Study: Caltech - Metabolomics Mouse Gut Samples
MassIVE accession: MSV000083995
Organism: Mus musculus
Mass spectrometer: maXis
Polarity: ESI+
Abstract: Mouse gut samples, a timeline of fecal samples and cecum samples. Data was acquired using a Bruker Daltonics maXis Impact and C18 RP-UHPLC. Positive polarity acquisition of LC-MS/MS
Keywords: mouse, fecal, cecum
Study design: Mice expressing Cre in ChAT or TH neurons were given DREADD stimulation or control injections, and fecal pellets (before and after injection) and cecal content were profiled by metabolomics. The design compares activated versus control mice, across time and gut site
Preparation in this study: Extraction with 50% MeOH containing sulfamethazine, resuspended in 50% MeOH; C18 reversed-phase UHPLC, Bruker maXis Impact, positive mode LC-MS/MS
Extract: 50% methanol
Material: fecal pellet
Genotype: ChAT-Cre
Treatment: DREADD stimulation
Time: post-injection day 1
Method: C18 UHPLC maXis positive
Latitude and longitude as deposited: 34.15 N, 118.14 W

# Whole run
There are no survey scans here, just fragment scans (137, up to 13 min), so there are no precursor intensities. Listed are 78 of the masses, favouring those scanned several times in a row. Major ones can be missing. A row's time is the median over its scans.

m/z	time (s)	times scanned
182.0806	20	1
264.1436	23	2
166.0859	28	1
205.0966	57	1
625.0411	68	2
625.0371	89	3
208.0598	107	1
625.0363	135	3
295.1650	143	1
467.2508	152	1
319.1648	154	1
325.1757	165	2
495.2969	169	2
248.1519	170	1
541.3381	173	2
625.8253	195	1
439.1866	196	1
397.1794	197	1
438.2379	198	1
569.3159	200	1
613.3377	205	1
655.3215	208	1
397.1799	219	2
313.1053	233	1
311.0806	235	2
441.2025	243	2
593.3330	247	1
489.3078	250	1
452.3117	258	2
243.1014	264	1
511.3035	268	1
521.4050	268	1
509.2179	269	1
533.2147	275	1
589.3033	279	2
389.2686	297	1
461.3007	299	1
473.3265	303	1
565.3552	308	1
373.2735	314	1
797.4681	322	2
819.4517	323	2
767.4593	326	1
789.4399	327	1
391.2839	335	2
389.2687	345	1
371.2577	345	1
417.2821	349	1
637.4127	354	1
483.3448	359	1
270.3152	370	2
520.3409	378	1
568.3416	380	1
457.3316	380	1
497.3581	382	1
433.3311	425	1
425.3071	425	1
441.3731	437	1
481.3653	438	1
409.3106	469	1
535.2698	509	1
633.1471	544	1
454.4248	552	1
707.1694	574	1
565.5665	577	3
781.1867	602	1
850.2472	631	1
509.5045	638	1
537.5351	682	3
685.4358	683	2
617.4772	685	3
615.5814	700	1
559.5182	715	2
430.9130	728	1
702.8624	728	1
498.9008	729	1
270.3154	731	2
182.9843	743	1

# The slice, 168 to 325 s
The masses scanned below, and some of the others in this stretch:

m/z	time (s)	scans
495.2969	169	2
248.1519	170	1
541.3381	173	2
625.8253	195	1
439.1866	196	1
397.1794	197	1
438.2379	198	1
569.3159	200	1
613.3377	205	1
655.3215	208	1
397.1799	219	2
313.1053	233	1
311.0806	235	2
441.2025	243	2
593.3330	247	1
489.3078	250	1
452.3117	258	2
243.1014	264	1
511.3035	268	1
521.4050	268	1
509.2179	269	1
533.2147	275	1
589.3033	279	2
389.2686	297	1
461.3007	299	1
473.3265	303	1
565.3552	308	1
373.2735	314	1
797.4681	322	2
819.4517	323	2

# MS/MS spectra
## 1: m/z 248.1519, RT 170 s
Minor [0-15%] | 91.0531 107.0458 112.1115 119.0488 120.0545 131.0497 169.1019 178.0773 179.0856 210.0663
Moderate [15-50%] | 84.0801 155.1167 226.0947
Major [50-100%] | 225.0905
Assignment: Low-mass fragments fit 112.1115 C7H14N+, 84.0801 C5H10N+.

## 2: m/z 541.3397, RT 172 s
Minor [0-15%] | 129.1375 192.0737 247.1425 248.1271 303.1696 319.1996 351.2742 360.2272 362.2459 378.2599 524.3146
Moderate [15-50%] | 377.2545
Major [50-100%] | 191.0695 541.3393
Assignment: C30H45N4O5+; most likely C30H44N4O5 as [M+H]+. No structure assigned. (p = 0.87).
Assigned peaks: 129.1375 = C7H17N2+ | 191.0695 = C11H11O3+ | 247.1425 = C14H19N2O2+ | 248.1271 = C14H18NO3+ | 303.1696 = C17H23N2O3+ | 319.1996 = C18H27N2O3+ | 351.2742 = C19H35N4O2+ | 360.2272 = C20H30N3O3+ | 362.2459 = C25H32NO+ | 541.3393 = precursor

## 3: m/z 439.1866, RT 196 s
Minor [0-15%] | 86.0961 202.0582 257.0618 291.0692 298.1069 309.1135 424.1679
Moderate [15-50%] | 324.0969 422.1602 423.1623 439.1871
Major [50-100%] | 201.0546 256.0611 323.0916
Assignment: C24H27N2O6+; most likely C24H26N2O6 as [M+H]+. No structure assigned. (p = 0.85).
Assigned peaks: 86.0961 = C5H12N+ | 201.0546 = C12H9O3+ | 298.1069 = C17H16NO4+ | 439.1871 = precursor

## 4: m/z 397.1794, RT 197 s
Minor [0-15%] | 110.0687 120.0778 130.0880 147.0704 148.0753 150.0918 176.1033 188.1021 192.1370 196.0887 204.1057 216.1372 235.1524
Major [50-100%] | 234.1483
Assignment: Tentative composition C19H29N2O5S+. (p = 0.81).
Assigned peaks: 148.0753 = C9H10NO+ | 192.1370 = C12H18NO+ | 216.1372 = C14H18NO+ | 234.1483 = C14H20NO2+

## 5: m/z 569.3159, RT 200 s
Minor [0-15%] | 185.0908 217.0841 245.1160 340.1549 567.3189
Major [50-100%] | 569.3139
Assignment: Tentative composition C24H50NaO13+. Another ion of the same compound would help confirm this.

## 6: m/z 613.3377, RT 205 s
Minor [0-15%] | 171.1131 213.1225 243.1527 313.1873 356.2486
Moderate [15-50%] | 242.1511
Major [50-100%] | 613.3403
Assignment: Tentative composition C26H54NaO14+. Another ion of the same compound would help confirm this.

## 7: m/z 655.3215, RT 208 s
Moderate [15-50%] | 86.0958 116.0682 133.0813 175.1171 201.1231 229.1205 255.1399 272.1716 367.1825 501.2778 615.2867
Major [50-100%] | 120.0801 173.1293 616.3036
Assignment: Low-mass fragments fit 120.0801 C8H10N+, 86.0958 C5H12N+.

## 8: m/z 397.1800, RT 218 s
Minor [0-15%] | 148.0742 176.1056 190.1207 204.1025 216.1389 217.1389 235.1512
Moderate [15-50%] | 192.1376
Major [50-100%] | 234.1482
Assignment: Tentative composition C19H29N2O5S+. (p = 0.81).
Assigned peaks: 148.0742 = C9H10NO+ | 176.1056 = C11H14NO+ | 192.1376 = C12H18NO+ | 234.1482 = C14H20NO2+

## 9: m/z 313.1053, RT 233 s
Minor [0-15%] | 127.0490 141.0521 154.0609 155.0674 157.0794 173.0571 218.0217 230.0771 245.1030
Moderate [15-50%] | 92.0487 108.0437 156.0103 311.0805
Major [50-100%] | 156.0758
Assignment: Low-mass fragments fit 156.0758 C6H10N3O2+, 92.0487 C6H6N+.

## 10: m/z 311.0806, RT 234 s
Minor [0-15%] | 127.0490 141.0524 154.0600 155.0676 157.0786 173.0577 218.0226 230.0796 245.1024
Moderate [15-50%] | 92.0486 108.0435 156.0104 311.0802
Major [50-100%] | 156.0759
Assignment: [M+H]+ of C12H14N4O4S, probably Sulfadimethoxine, COc1cc(NS(=O)(=O)c2ccc(N)cc2)nc(OC)n1. (p = 0.79).
Assigned peaks: 92.0486 = C6H6N+ (*c1ccc(N)cc1) | 108.0435 = C6H6NO+ | 154.0600 = C6H8N3O2+ (*Nc1cc(OC)nc(OC)n1) | 156.0104 = C6H6NO2S+ (*S(=O)(=O)c1ccc(N)cc1) | 156.0759 = C6H10N3O2+ (*Nc1cc(OC)nc(OC)n1) | 218.0226 = C6H8N3O4S+ (*S(=O)(=O)Nc1cc(OC)nc(OC)n1) | 245.1024 = C12H13N4O2+ (loss of H2O2S) | 311.0802 = precursor
Structure candidates for C12H14N4O4S [M+H]+, most likely first: Sulfadimethoxine, COc1cc(NS(=O)(=O)c2ccc(N)cc2)nc(OC)n1, p=0.79 | sulphamoprine, COc1cc(OC)nc(NS(=O)(=O)c2ccc(N)cc2)n1, p=0.09 | Sulfadoxine, COc1ncnc(NS(=O)(=O)c2ccc(N)cc2)c1OC, p=0.05 | none of these, p=0.07

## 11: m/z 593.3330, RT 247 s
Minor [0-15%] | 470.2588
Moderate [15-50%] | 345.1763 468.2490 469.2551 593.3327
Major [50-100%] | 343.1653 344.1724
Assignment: C33H45N4O6+; most likely C33H44N4O6 as [M+H]+. No structure assigned. (p = 0.73).
Assigned peaks: 343.1653 = C19H23N2O4+ | 344.1724 = C22H22N3O+ | 469.2551 = C28H37O6+ | 593.3327 = precursor
Structure candidates for C33H44N4O6 [M+H]+, most likely first: CCC1=C(C)C(Cc2[nH]c(C=C3N=C(CC4NC(=O)C(C)C4CC)C(C)=C3CCC(=O)O)c(CCC(=O)O)c2C)NC1=O (in silico), p=0.16 | none of these, p=0.84

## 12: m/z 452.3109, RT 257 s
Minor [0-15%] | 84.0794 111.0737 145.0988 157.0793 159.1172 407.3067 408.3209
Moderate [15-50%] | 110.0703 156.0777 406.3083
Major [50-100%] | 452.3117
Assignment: Tentative composition C24H42N3O5+. The call may need more than this one scan. (p = 0.58).
Assigned peaks: 84.0794 = C5H10N+ | 110.0703 = C5H8N3+ | 408.3209 = C23H42N3O3+ (loss of CO2) | 452.3117 = precursor
Structure candidates for C24H41N3O5 [M+H]+, most likely first: O=C(O)CCCCCCCCCCCCCCCCC(=O)NC(Cc1cnc[nH]1)C(=O)O (in silico), p=0.06 | O=C(CCCCCCCC1OC1CCCCCCCCO)NC(Cc1cnc[nH]1)C(=O)O (in silico), p=0.04 | none of these, p=0.90

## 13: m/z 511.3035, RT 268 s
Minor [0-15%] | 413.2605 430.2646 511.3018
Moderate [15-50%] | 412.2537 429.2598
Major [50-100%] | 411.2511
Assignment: C29H44NaO6+; most likely C29H44O6 as [M+Na]+. No structure assigned. Another ion of the same compound would help confirm this. (p = 0.73).
Assigned peaks: 411.2511 = C26H35O4+ | 511.3018 = precursor

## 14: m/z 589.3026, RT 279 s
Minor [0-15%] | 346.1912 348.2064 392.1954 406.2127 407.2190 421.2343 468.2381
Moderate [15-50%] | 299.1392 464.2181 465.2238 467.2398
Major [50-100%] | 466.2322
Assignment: C33H41N4O6+; most likely C33H40N4O6 as [M+H]+. No structure assigned. (p = 0.84).
Assigned peaks: 299.1392 = C17H19N2O3+ | 348.2064 = C22H26N3O+ | 392.1954 = C23H26N3O3+ | 465.2238 = C28H33O6+ | 466.2322 = C26H32N3O5+
Structure candidates for C33H40N4O6 [M+H]+, most likely first: CC=C1C(=CC2=NC(=Cc3[nH]c(CC4NC(=O)C(CC)=C4C)c(C)c3CCC(=O)O)C(CCC(=O)O)=C2C)NC(=O)C1C (in silico), p=0.13 | none of these, p=0.87

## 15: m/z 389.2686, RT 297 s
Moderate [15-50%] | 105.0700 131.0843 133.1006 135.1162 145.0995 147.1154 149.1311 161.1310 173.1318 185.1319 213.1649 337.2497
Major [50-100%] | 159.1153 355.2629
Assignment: The ion is C24H37O4+. (p = 0.99). Likely class: Steroids and steroid derivatives.
Assigned peaks: 105.0700 = C8H9+ | 131.0843 = C10H11+ | 133.1006 = C10H13+ | 135.1162 = C10H15+ | 145.0995 = C11H13+ | 147.1154 = C11H15+ | 149.1311 = C11H17+ | 159.1153 = C12H15+ | 161.1310 = C12H17+ | 173.1318 = C13H17+ | 185.1319 = C14H17+

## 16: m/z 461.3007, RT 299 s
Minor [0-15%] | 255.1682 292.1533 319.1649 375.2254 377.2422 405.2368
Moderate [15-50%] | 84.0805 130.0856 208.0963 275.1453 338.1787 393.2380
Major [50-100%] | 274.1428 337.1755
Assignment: C26H41N2O5+; most likely C26H40N2O5 as [M+H]+. No structure assigned. (p = 0.85).
Assigned peaks: 84.0805 = C5H10N+ | 130.0856 = C6H12NO2+ | 208.0963 = C11H14NO3+ | 255.1682 = C13H23N2O3+ | 274.1428 = C16H20NO3+ | 292.1533 = C16H22NO4+ | 319.1649 = C17H23N2O4+ | 337.1755 = C17H25N2O5+ | 375.2254 = C21H31N2O4+ (loss of C5H10O) | 377.2422 = C21H33N2O4+ (loss of C5H8O) | 393.2380 = C21H33N2O5+ (loss of C5H8) | 405.2368 = C22H33N2O5+ (loss of C4H8)

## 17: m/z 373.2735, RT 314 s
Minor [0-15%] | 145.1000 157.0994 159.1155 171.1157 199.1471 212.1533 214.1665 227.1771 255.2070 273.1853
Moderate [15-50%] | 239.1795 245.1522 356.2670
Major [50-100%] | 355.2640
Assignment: C24H37O3+; most likely C24H36O3 as [M+H]+. No structure assigned.

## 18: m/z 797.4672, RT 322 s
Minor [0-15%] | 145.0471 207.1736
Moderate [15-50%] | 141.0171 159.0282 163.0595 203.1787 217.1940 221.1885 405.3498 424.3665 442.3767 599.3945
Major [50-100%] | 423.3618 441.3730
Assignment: [M+H]+ of C42H68O14; a weak lead is Soyasaponin III, CC1(C)CC(O)C2(C)CCC3(C)C(=CCC4C5(C)CCC(OC6OC(C(=O)O)C(O)C(O)C6OC6OC(CO)C(O)C(O)C6O)C(C)(CO)C5CCC43C)C2C1 or something close to it. (p = 0.69). Likely class: Prenol lipids.
Assigned peaks: 141.0171 = C6H5O4+ | 159.0282 = C6H7O5+ | 163.0595 = C6H11O5+ | 203.1787 = C15H23+ | 207.1736 = C14H23O+ | 217.1940 = C16H25+ | 221.1885 = C15H25O+ | 405.3498 = C30H45+ | 423.3618 = C30H47O+ | 441.3730 = C30H49O2+

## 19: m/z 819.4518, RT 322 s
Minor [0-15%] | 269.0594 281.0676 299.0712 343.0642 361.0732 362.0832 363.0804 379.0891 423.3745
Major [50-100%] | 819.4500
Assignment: Comes out with scan 18, and together they fit one molecule, C42H68O14, as [M+H]+ there and [M+Na]+ here. [M+Na]+ of C42H68O14; a weak lead is Soyasaponin III, CC1(C)CC(O)C2(C)CCC3(C)C(=CCC4C5(C)CCC(OC6OC(C(=O)O)C(O)C(O)C6OC6OC(CO)C(O)C(O)C6O)C(C)(CO)C5CCC43C)C2C1 or something close to it. (p = 0.57).
Assigned peaks: 299.0712 = C11H16NaO8+ | 343.0642 = C14H15O10+ | 362.0832 = C14H18O11+• | 819.4500 = precursor

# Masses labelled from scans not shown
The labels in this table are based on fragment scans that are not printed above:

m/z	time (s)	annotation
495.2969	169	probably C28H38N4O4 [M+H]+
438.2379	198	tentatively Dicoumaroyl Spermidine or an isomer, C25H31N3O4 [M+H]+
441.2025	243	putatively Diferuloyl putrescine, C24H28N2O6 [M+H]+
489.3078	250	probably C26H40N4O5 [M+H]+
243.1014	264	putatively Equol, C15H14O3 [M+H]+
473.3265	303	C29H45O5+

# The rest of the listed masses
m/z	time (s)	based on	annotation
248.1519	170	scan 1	not assigned
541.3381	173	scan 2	probably C30H44N4O5 [M+H]+
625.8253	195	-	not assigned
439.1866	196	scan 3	probably C24H26N2O6 [M+H]+
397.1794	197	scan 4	tentatively C19H29N2O5S+
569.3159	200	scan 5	tentatively C24H50NaO13+
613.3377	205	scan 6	tentatively C26H54NaO14+
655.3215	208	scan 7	not assigned
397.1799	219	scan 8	tentatively C19H29N2O5S+
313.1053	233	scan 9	not assigned
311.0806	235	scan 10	likely Sulfadimethoxine, C12H14N4O4S [M+H]+, often an added standard
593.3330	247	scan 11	probably C33H44N4O6 [M+H]+
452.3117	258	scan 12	tentatively C24H42N3O5+
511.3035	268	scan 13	probably C29H44O6 [M+Na]+
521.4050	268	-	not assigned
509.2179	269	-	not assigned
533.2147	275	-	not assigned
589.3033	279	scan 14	probably C33H40N4O6 [M+H]+
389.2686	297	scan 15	C24H37O4+
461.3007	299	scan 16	probably C26H40N2O5 [M+H]+
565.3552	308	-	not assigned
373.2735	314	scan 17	probably C24H36O3 [M+H]+
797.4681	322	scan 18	tentatively Soyasaponin III or an isomer, C42H68O14 [M+H]+
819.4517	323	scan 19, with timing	probably [M+Na]+ of the molecule that gives 797.4681 (tentatively Soyasaponin III or an isomer)

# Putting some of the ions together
- At 322 s, 2 masses probably come from one molecule, tentatively Soyasaponin III or an isomer (C42H68O14): 797.4681 [M+H]+ and 819.4517 [M+Na]+.